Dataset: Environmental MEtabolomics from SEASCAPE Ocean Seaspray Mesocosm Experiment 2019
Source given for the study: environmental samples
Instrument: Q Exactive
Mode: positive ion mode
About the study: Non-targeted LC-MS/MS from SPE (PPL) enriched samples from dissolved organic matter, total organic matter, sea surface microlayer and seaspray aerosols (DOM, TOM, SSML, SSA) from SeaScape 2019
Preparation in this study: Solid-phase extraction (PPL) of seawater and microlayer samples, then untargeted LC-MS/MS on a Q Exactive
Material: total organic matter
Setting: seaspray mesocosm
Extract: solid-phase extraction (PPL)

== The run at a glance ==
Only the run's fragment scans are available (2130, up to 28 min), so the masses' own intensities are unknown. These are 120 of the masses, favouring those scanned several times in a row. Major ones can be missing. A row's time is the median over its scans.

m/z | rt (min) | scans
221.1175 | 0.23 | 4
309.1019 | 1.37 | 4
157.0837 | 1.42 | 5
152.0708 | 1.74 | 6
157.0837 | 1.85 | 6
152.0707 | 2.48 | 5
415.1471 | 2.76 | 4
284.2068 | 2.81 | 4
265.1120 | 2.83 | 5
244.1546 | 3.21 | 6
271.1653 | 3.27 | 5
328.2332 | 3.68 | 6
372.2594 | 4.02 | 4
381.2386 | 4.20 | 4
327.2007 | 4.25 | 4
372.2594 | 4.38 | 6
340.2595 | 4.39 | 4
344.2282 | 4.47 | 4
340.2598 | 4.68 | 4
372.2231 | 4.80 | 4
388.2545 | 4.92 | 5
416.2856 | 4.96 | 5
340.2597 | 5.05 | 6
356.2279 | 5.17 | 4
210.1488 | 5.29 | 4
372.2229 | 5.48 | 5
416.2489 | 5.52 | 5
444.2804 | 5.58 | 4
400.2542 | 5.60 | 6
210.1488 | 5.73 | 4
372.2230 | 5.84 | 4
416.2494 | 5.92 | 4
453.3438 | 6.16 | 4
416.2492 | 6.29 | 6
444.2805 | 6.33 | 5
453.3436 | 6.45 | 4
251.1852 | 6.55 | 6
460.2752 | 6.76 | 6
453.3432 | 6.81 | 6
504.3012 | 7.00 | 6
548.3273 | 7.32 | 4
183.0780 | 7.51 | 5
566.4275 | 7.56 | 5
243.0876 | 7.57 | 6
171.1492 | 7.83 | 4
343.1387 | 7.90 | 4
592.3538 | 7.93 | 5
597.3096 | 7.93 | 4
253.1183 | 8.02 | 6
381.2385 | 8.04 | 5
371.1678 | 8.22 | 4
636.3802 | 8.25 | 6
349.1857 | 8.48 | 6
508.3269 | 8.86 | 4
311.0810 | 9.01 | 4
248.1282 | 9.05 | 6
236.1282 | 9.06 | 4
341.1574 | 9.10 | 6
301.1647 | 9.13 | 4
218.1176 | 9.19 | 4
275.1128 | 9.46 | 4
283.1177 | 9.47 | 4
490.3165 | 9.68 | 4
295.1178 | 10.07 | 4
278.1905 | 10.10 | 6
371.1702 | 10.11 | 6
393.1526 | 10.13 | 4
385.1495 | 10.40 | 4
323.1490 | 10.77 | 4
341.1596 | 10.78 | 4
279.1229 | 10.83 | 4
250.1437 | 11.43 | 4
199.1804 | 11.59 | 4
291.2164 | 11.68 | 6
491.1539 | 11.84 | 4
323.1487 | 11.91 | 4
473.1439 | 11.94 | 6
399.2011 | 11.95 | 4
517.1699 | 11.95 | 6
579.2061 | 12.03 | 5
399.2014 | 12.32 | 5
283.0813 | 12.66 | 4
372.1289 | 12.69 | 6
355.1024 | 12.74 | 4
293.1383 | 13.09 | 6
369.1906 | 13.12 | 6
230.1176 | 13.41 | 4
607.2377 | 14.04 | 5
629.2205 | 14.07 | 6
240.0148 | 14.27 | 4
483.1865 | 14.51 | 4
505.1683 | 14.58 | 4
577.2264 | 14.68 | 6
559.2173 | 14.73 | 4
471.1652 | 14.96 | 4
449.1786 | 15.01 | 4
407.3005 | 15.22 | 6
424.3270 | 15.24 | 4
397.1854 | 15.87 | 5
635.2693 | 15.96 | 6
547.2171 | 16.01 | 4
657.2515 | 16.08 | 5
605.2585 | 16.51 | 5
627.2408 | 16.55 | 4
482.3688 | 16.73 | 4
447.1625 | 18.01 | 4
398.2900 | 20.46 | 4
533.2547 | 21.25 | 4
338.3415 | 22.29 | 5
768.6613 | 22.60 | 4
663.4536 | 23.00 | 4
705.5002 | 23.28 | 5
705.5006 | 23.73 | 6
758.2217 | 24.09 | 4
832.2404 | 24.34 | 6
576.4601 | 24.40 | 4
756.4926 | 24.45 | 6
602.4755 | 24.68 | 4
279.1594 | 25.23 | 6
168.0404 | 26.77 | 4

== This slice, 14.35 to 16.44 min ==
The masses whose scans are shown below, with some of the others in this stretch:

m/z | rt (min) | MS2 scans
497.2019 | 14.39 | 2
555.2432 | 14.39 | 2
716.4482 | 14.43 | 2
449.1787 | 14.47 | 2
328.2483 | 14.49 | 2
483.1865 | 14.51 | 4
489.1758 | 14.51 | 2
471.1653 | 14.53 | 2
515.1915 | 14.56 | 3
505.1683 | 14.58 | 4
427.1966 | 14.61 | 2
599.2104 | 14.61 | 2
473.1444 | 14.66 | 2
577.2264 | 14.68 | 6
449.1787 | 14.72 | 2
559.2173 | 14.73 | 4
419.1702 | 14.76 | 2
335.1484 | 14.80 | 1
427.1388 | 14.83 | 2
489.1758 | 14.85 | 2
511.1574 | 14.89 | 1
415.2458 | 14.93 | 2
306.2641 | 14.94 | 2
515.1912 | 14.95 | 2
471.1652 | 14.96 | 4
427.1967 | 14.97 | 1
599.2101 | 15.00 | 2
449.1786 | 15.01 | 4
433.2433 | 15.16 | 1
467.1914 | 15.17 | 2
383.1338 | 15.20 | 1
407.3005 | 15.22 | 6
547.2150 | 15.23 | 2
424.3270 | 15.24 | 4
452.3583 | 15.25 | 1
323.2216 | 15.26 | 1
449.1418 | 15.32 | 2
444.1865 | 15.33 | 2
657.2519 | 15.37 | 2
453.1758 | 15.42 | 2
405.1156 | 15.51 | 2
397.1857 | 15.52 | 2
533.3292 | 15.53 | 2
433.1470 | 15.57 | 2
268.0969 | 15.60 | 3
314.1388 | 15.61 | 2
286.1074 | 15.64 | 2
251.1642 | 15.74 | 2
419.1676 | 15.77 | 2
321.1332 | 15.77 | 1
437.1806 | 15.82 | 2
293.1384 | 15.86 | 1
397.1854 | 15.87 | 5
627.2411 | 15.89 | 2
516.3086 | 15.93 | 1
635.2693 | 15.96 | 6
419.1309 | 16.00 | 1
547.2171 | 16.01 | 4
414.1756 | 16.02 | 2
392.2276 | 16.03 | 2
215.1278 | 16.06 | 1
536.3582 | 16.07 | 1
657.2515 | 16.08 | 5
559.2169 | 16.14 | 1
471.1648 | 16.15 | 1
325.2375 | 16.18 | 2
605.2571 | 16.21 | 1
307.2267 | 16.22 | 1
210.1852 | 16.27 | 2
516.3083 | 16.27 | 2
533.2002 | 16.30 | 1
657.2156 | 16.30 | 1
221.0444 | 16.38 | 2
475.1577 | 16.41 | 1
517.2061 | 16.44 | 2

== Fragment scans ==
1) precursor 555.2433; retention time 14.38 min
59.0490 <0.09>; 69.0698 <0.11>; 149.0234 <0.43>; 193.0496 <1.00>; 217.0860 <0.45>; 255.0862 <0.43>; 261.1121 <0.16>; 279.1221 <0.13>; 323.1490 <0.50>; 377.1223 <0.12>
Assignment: Tentative composition C27H39O12+. Estimated probability 0.61.
Assigned peaks: 59.0490 C3H7O+; 69.0698 C5H9+; 149.0234 C8H5O3+; 193.0496 C10H9O4+; 217.0860 C13H13O3+; 255.0862 C12H15O6+; 261.1121 C15H17O4+; 279.1221 C15H19O5+; 323.1490 C17H23O6+; 377.1223 C19H21O8+

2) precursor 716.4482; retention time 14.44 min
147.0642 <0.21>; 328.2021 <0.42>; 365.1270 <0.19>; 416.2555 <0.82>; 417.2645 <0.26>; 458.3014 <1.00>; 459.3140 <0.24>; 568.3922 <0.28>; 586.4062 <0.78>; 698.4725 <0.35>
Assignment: Formula: undetermined. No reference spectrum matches.

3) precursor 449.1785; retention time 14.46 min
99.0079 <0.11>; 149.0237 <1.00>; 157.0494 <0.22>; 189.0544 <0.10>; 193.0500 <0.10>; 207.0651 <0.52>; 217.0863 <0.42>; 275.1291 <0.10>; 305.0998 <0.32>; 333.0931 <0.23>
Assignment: Low-mass fragments fit 157.0494 C7H9O4+, 99.0079 C4H3O3+. Formula: undetermined. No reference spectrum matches.

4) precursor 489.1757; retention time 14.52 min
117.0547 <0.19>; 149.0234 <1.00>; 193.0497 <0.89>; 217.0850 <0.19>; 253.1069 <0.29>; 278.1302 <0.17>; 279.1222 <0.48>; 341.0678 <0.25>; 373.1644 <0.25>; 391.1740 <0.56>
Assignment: Tentative composition C25H29O10+. Estimated probability 0.51.
Assigned peaks: 117.0547 C5H9O3+; 149.0234 C8H5O3+; 193.0497 C10H9O4+; 217.0850 C13H13O3+; 253.1069 C13H17O5+; 278.1302 C19H18O2+•; 279.1222 C15H19O5+; 373.1644 C21H25O6+; 391.1740 C21H27O7+ loss of C4H2O3

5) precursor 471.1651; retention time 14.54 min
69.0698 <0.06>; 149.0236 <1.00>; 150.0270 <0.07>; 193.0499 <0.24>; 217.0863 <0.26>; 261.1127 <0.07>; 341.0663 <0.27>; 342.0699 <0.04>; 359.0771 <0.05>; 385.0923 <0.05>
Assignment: Tentative composition C25H27O9+. This ion alone may not settle the call. Estimated probability 0.77.
Assigned peaks: 69.0698 C5H9+; 149.0236 C8H5O3+; 193.0499 C10H9O4+; 217.0863 C13H13O3+; 261.1127 C15H17O4+; 341.0663 C18H13O7+; 359.0771 C18H15O8+; 385.0923 C20H17O8+ loss of C5H10O

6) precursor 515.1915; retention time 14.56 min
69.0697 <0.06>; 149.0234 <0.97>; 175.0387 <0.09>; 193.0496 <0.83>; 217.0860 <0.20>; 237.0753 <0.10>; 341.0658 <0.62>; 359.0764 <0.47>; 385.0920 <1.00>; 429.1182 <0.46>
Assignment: Tentative composition C27H31O10+. Estimated probability 0.55.
Assigned peaks: 69.0697 C5H9+; 149.0234 C8H5O3+; 175.0387 C10H7O3+; 193.0496 C10H9O4+; 217.0860 C13H13O3+; 237.0753 C12H13O5+; 341.0658 C18H13O7+; 359.0764 C18H15O8+; 385.0920 C20H17O8+; 429.1182 C22H21O9+ loss of C5H10O

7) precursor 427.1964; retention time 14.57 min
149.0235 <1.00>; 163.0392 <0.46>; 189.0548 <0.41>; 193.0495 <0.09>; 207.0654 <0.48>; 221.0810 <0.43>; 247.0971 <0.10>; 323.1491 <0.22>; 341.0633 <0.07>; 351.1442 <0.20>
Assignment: C21H31O9+; most likely C21H30O9 as [M+H]+. No structure assigned. Estimated probability 0.88. Class: Benzene and substituted derivatives.
Assigned peaks: 149.0235 C8H5O3+; 163.0392 C9H7O3+; 189.0548 C11H9O3+; 193.0495 C10H9O4+; 207.0654 C11H11O4+; 221.0810 C12H13O4+; 247.0971 C14H15O4+; 323.1491 C17H23O6+; 351.1442 C18H23O7+ loss of C3H8O2

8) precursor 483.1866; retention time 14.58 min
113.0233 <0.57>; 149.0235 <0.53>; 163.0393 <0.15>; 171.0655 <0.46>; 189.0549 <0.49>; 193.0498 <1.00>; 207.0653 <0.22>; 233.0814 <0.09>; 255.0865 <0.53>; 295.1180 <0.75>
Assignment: Tentative composition C23H31O11+. Estimated probability 0.82.
Assigned peaks: 113.0233 C5H5O3+; 149.0235 C8H5O3+; 163.0393 C9H7O3+; 171.0655 C8H11O4+; 189.0549 C11H9O3+; 193.0498 C10H9O4+; 207.0653 C11H11O4+; 233.0814 C13H13O4+; 255.0865 C12H15O6+; 295.1180 C15H19O6+

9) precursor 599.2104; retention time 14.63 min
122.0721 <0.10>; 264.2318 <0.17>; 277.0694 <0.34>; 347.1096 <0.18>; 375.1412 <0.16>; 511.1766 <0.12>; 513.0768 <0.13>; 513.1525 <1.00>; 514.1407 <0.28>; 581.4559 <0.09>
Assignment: Tentative composition C29H36NaO12+. This scan alone may not settle the call. Estimated probability 0.79.
Assigned peaks: 347.1096 C16H20NaO7+; 375.1412 C18H24NaO7+

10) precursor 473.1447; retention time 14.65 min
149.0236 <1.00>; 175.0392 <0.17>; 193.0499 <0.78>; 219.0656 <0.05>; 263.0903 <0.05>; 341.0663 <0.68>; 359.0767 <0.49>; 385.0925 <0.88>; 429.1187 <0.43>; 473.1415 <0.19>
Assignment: Tentatively O=C1OCCOCCOC(=O)c2cccc(c2)C(=O)OCCOCCOC(=O)c2cccc1c2 or a related isomer (C24H24O10, [M+H]+). Estimated probability 0.52. Class: Carboxylic acids and derivatives.
Assigned peaks: 149.0236 C8H5O3+; 175.0392 C10H7O3+; 193.0499 C10H9O4+; 219.0656 C12H11O4+; 341.0663 C18H13O7+; 359.0767 C18H15O8+; 385.0925 C20H17O8+ loss of C4H8O2; 429.1187 C22H21O9+ loss of C2H4O; 473.1415 precursor

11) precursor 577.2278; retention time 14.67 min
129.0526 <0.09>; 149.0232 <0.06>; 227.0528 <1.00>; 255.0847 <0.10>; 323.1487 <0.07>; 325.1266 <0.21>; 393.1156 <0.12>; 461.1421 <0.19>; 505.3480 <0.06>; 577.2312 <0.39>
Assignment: C27H38NaO12+; most likely C27H38O12 as [M+Na]+. No structure assigned. Estimated probability 0.87.
Assigned peaks: 129.0526 C4H10NaO3+; 149.0232 C8H5O3+; 227.0528 C8H12NaO6+; 255.0847 C10H16NaO6+; 323.1487 C17H23O6+; 325.1266 C14H22NaO7+; 393.1156 C17H22NaO9+; 461.1421 C21H26NaO10+; 577.2312 precursor

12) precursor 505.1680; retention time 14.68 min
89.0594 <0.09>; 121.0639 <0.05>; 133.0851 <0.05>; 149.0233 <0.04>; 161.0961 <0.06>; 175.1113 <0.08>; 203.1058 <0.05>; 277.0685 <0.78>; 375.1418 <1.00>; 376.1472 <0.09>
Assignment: Tentative composition C23H30NaO11+. Estimated probability 0.71.
Assigned peaks: 89.0594 C4H9O2+; 121.0639 C8H9O+; 133.0851 C6H13O3+; 149.0233 C8H5O3+; 161.0961 C11H13O+; 175.1113 C12H15O+; 203.1058 C13H15O2+; 277.0685 C12H14NaO6+; 375.1418 C18H24NaO7+

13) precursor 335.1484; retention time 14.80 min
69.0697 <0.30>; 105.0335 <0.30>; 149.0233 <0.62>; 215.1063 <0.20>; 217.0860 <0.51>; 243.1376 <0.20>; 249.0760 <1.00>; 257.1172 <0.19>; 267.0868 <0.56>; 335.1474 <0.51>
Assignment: Precursor loses C5H8 to 267.0868. Tentative formulas, best first: C18H23O6+, score 0.63. Top candidate: [M+H]+ of C18H22O6. Under C18H23O6+: fragments: 267.0868 C13H15O6+, 257.1172 C16H17O3+, 249.0760 C13H13O5+, 243.1376 C16H19O2+, 217.0860 C13H13O3+, 215.1063 C14H15O2+, 149.0233 C8H5O3+, 105.0335 C7H5O+, 69.0697 C5H9+. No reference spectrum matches.

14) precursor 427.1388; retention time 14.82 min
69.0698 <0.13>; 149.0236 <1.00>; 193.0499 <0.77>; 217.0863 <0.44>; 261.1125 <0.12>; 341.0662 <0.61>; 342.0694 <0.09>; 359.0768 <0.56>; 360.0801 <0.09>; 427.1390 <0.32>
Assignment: C23H23O8+; most likely C23H22O8 as [M+H]+. No structure assigned. Estimated probability 0.82.
Assigned peaks: 69.0698 C5H9+; 149.0236 C8H5O3+; 193.0499 C10H9O4+; 217.0863 C13H13O3+; 261.1125 C15H17O4+; 341.0662 C18H13O7+ loss of C5H10O; 359.0768 C18H15O8+ loss of C5H8; 427.1390 precursor

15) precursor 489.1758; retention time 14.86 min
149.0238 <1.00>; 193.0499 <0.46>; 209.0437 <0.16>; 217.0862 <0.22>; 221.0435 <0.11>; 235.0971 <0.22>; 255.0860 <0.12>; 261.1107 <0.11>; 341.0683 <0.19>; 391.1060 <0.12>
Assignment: C25H29O10+; most likely C25H28O10 as [M+H]+. No structure assigned. Estimated probability 0.88.
Assigned peaks: 149.0238 C8H5O3+; 193.0499 C10H9O4+; 209.0437 C10H9O5+; 217.0862 C13H13O3+; 221.0435 C11H9O5+; 235.0971 C13H15O4+; 255.0860 C12H15O6+

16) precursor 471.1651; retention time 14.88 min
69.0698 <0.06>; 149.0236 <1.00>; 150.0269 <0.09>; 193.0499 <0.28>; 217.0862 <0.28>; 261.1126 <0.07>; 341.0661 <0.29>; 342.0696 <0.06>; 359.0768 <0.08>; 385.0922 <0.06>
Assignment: Tentative composition C25H27O9+. Possibly formed in the source. Estimated probability 0.60.
Assigned peaks: 69.0698 C5H9+; 149.0236 C8H5O3+; 193.0499 C10H9O4+; 217.0862 C13H13O3+; 261.1126 C15H17O4+; 341.0661 C18H13O7+; 359.0768 C18H15O8+; 385.0922 C20H17O8+ loss of C5H10O

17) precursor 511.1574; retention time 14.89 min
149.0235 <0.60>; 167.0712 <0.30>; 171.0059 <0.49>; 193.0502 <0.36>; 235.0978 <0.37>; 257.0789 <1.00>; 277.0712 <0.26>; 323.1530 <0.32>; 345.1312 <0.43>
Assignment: Comes out with scan 15, and the two masses fit one molecule, C25H28O10, as [M+H]+ there and [M+Na]+ here. That would make the ion C25H28NaO10+.
Assigned peaks: 149.0235 C8H5O3+; 167.0712 C9H11O3+; 193.0502 C10H9O4+; 257.0789 C13H14NaO4+; 277.0712 C14H13O6+; 345.1312 C17H22NaO6+

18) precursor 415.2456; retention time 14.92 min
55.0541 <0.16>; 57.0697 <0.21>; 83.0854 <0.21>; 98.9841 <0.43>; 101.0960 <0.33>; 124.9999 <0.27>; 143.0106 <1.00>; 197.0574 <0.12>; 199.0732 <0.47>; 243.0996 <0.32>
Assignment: C18H40O8P+; most likely C18H39O8P as [M+H]+. No structure assigned. Estimated probability 0.99. Class: Organic phosphoric acids and derivatives.
Assigned peaks: 55.0541 C4H7+; 57.0697 C4H9+; 83.0854 C6H11+; 98.9841 H4O4P+; 101.0960 C6H13O+; 124.9999 C2H6O4P+; 143.0106 C2H8O5P+; 197.0574 C6H14O5P+; 199.0732 C6H16O5P+; 243.0996 C8H20O6P+

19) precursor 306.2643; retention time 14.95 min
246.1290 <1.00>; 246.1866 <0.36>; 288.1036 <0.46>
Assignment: Tentative composition C16H36NO4+. This scan alone may not settle the call.

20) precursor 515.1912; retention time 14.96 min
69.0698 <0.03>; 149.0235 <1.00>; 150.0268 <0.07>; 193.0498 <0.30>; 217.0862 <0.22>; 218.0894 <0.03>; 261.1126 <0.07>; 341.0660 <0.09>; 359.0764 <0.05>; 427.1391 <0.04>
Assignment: Tentative composition C27H31O10+. Estimated probability 0.57.
Assigned peaks: 149.0235 C8H5O3+; 193.0498 C10H9O4+; 217.0862 C13H13O3+; 261.1126 C15H17O4+; 341.0660 C18H13O7+; 359.0764 C18H15O8+; 427.1391 C23H23O8+ loss of C4H8O2

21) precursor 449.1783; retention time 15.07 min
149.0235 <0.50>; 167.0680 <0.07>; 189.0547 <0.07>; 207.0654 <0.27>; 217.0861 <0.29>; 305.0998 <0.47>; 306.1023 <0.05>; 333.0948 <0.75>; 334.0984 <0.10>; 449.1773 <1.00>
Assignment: C21H30NaO9+; most likely C21H30O9 as [M+Na]+. No structure assigned. Estimated probability 0.79. Class: Benzene and substituted derivatives. This scan alone may not settle the call.
Assigned peaks: 149.0235 C8H5O3+; 167.0680 C7H12NaO3+; 189.0547 C11H9O3+; 207.0654 C11H11O4+; 217.0861 C13H13O3+; 305.0998 C14H18NaO6+; 333.0948 C15H18NaO7+; 449.1773 precursor

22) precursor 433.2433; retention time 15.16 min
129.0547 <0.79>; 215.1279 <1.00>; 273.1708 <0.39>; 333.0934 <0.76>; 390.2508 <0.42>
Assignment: Ion formula C21H37O9+; adduct and structure open. This scan alone may not settle the call. Estimated probability 0.94.
Assigned peaks: 129.0547 C6H9O3+; 215.1279 C11H19O4+

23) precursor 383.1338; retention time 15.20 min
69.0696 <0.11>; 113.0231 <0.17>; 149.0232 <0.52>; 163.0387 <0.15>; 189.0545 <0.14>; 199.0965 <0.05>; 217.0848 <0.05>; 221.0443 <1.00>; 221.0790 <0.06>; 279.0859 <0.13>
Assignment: Tentative composition C18H23O9+. Estimated probability 0.81.
Assigned peaks: 69.0696 C5H9+; 113.0231 C5H5O3+; 149.0232 C8H5O3+; 163.0387 C9H7O3+; 189.0545 C11H9O3+; 199.0965 C10H15O4+; 221.0443 C11H9O5+; 279.0859 C14H15O6+

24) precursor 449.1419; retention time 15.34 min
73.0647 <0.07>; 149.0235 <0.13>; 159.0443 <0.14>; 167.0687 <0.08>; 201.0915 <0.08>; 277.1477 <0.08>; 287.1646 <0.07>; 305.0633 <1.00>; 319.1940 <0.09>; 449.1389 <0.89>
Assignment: Low-mass fragments fit 73.0647 C4H9O+. Formula: undetermined. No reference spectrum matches.

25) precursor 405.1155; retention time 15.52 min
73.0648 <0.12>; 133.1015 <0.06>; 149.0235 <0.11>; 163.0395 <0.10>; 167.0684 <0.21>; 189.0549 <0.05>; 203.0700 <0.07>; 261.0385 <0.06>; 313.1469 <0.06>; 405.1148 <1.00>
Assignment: Low-mass fragments fit 133.1015 C10H13+, 73.0648 C4H9O+. Formula: undetermined. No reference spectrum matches.

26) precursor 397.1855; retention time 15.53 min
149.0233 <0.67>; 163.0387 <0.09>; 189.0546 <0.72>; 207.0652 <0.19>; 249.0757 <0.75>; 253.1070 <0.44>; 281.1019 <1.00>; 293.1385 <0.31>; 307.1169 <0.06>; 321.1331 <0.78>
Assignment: C20H29O8+; most likely C20H28O8 as [M+H]+. No structure assigned. Estimated probability 0.73.
Assigned peaks: 149.0233 C8H5O3+; 163.0387 C9H7O3+; 189.0546 C11H9O3+; 207.0652 C11H11O4+; 249.0757 C13H13O5+; 253.1070 C13H17O5+; 281.1019 C14H17O6+; 293.1385 C16H21O5+; 307.1169 C16H19O6+ loss of C4H10O2; 321.1331 C17H21O6+ loss of C3H8O2

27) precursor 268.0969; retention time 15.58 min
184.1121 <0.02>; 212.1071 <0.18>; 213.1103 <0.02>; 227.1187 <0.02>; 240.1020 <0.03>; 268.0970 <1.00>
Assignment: Ion formula C16H14NO3+; adduct and structure open. Estimated probability 0.95. Class: Coumarins and derivatives.
Assigned peaks: 184.1121 C13H14N+ loss of C3O3; 212.1071 C14H14NO+ loss of C2O2; 240.1020 C15H14NO2+ loss of CO; 268.0970 precursor

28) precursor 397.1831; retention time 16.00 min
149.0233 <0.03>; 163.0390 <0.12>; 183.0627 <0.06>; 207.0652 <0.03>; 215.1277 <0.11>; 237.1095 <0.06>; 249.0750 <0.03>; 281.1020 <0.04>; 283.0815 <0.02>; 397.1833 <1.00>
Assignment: Tentative composition C18H30NaO8+. Estimated probability 0.51.
Assigned peaks: 149.0233 C8H5O3+; 163.0390 C9H7O3+; 183.0627 C7H12NaO4+; 207.0652 C11H11O4+; 215.1277 C11H19O4+; 237.1095 C11H18NaO4+; 397.1833 precursor

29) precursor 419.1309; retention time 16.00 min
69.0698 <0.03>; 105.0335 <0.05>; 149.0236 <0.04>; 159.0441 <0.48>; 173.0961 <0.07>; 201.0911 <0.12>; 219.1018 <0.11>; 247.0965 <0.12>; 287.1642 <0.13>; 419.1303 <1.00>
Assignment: Tentative composition C19H24NaO9+. This scan alone may not settle the call. Estimated probability 0.69.
Assigned peaks: 69.0698 C5H9+; 105.0335 C7H5O+; 149.0236 C8H5O3+; 159.0441 C10H7O2+; 173.0961 C12H13O+; 201.0911 C13H13O2+; 219.1018 C13H15O3+; 247.0965 C14H15O4+; 419.1303 precursor

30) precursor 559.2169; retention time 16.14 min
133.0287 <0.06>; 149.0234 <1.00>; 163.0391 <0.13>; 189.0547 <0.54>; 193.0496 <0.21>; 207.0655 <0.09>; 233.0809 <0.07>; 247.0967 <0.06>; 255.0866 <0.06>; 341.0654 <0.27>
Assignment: Tentative composition C29H35O11+. Estimated probability 0.68.
Assigned peaks: 133.0287 C8H5O2+; 149.0234 C8H5O3+; 163.0391 C9H7O3+; 189.0547 C11H9O3+; 193.0496 C10H9O4+; 207.0655 C11H11O4+; 233.0809 C13H13O4+; 247.0967 C14H15O4+; 255.0866 C12H15O6+; 341.0654 C18H13O7+

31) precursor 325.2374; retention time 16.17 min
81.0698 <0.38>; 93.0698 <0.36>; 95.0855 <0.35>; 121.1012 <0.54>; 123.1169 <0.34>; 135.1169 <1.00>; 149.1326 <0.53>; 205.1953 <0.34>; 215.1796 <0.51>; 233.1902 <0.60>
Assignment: Likely the lipid MG 16:3 (C19H32O4, [M+H]+). Estimated probability 0.88.
Assigned peaks: 81.0698 C6H9+; 93.0698 C7H9+; 95.0855 C7H11+; 121.1012 C9H13+; 123.1169 C9H15+; 135.1169 C10H15+; 149.1326 C11H17+; 205.1953 C15H25+; 215.1796 C16H23+; 233.1902 C16H25O+ loss of C3H8O3

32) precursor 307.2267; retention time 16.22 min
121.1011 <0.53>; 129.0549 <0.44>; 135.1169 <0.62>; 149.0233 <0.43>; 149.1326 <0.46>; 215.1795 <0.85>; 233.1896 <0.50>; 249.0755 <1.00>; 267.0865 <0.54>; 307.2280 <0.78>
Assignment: Comes out with scan 31, and the two masses fit one molecule, C19H32O4, as [M+H]+ there and [M+H-H2O]+ here. So this ion is probably C19H31O3+.
Assigned peaks: 121.1011 C9H13+; 129.0549 C6H9O3+; 135.1169 C10H15+; 149.1326 C11H17+; 215.1795 C16H23+ loss of C3H8O3; 233.1896 C16H25O+ loss of C3H6O2; 307.2280 precursor

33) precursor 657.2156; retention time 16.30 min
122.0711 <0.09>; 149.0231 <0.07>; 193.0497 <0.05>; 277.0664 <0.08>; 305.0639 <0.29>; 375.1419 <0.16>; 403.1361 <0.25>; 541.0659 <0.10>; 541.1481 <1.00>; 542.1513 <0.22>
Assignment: C31H38NaO14+; most likely C31H38O14 as [M+Na]+. No structure assigned. This scan alone may not settle the call. Estimated probability 0.75.
Assigned peaks: 149.0231 C8H5O3+; 193.0497 C10H9O4+; 305.0639 C13H14NaO7+; 375.1419 C18H24NaO7+; 403.1361 C19H24NaO8+

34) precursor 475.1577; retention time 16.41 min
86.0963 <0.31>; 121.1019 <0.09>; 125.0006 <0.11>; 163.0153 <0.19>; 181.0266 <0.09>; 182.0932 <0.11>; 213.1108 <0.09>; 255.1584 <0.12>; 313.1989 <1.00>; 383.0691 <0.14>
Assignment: Low-mass fragments fit 86.0963 C5H12N+. Often a marker: 86.0963 (leucine or isoleucine immonium); isomers are possible. Formula: undetermined. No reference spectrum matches.

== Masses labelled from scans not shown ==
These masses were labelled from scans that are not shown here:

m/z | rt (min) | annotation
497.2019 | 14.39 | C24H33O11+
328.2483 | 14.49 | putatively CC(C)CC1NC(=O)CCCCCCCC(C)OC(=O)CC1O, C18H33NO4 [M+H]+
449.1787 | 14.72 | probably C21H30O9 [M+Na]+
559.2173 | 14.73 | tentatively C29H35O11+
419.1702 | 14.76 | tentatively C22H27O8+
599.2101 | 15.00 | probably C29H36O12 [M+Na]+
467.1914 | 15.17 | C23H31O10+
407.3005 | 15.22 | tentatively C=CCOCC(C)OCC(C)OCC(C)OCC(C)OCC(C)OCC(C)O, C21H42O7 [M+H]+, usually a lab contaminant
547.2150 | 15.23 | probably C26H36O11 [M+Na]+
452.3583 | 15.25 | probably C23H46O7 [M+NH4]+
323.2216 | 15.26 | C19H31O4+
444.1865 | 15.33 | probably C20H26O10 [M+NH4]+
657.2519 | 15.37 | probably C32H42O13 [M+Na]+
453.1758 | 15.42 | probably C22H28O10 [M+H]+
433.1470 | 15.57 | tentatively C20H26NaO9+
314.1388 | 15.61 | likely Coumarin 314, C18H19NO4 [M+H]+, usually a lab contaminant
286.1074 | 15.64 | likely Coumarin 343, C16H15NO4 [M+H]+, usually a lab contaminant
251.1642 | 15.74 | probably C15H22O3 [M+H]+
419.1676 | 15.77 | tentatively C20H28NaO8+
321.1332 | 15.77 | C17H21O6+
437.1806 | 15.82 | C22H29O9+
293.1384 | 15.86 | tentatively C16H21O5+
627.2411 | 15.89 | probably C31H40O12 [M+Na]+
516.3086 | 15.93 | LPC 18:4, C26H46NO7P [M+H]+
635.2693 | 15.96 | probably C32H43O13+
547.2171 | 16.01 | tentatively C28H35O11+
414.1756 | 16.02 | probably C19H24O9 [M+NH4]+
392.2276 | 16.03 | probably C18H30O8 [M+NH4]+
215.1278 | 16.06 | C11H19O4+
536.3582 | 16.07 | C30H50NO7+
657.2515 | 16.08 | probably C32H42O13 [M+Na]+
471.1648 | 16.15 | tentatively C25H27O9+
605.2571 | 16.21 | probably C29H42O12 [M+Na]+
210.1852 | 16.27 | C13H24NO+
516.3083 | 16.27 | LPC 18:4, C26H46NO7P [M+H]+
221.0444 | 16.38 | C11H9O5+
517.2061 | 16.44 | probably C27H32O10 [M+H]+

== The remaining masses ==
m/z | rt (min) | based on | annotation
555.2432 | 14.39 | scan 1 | tentatively C27H39O12+
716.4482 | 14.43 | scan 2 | not assigned
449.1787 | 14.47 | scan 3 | not assigned
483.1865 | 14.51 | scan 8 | tentatively C23H31O11+
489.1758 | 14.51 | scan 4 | tentatively C25H29O10+
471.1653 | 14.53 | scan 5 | tentatively C25H27O9+
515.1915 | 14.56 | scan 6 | tentatively C27H31O10+
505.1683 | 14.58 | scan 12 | tentatively C23H30NaO11+
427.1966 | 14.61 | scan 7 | probably C21H30O9 [M+H]+
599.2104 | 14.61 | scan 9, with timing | tentatively C29H36NaO12+, though it may just be [M+2Na-H]+ of the molecule that gives 577.2264 (C27H38O12)
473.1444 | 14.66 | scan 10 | tentatively O=C1OCCOCCOC(=O)c2cccc(c2)C(=O)OCCOCCOC(=O)c2cccc1c2 or an isomer, C24H24O10 [M+H]+, usually a lab contaminant
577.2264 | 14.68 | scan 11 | probably C27H38O12 [M+Na]+
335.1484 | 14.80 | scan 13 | not assigned
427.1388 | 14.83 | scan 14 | probably C23H22O8 [M+H]+
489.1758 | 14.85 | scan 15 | probably C25H28O10 [M+H]+
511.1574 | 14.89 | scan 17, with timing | probably [M+Na]+ of the molecule that gives 489.1758 (C25H28O10)
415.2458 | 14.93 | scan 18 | probably C18H39O8P [M+H]+
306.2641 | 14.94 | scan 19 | tentatively C16H36NO4+
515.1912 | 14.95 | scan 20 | tentatively C27H31O10+
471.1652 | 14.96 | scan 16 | tentatively C25H27O9+
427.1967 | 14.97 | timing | probably [M+H]+ of the molecule that gives 449.1786 (C21H30O9)
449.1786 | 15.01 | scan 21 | probably C21H30O9 [M+Na]+
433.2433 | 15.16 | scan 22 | probably C21H37O9+
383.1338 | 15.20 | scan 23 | tentatively C18H23O9+
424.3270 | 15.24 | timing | probably [M+NH4]+ of the molecule that gives 407.3005 (tentatively C=CCOCC(C)OCC(C)OCC(C)OCC(C)OCC(C)OCC(C)O), usually a lab contaminant
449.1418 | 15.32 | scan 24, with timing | probably [M+Na]+ of the molecule that gives 444.1865 (C20H26O10)
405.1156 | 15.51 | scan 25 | not assigned
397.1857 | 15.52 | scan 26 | probably C20H28O8 [M+H]+
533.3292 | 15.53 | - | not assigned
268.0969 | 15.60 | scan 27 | C16H14NO3+
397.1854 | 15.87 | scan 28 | tentatively C18H30NaO8+
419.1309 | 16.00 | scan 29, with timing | probably [M+Na]+ of the molecule that gives 414.1756 (C19H24O9)
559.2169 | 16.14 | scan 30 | tentatively C29H35O11+
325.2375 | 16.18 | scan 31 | likely MG 16:3, C19H32O4 [M+H]+
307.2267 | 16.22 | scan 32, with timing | probably [M+H-H2O]+ of the molecule that gives 325.2375 (likely MG 16:3)
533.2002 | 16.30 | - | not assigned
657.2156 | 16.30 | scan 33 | probably C31H38O14 [M+Na]+
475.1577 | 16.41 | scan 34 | not assigned

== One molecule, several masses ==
- At 14.85 min, 2 masses probably come from one molecule, C25H28O10: 489.1758 [M+H]+ and 511.1574 [M+Na]+.
- At 15.01 min, 2 masses probably come from one molecule, C21H30O9: 449.1786 [M+Na]+ and 427.1967 [M+H]+.
- At 15.22 min, 2 masses probably come from one molecule, tentatively C=CCOCC(C)OCC(C)OCC(C)OCC(C)OCC(C)OCC(C)O (C21H42O7), usually a lab contaminant: 407.3005 [M+H]+ and 424.3270 [M+NH4]+.
- At 15.33 min, 2 masses probably come from one molecule, C20H26O10: 444.1865 [M+NH4]+ and 449.1418 [M+Na]+.
- At 16.02 min, 2 masses probably come from one molecule, C19H24O9: 414.1756 [M+NH4]+ and 419.1309 [M+Na]+.
- At 16.18 min, 2 masses probably come from one molecule, likely MG 16:3 (C19H32O4): 325.2375 [M+H]+ and 307.2267 [M+H-H2O]+.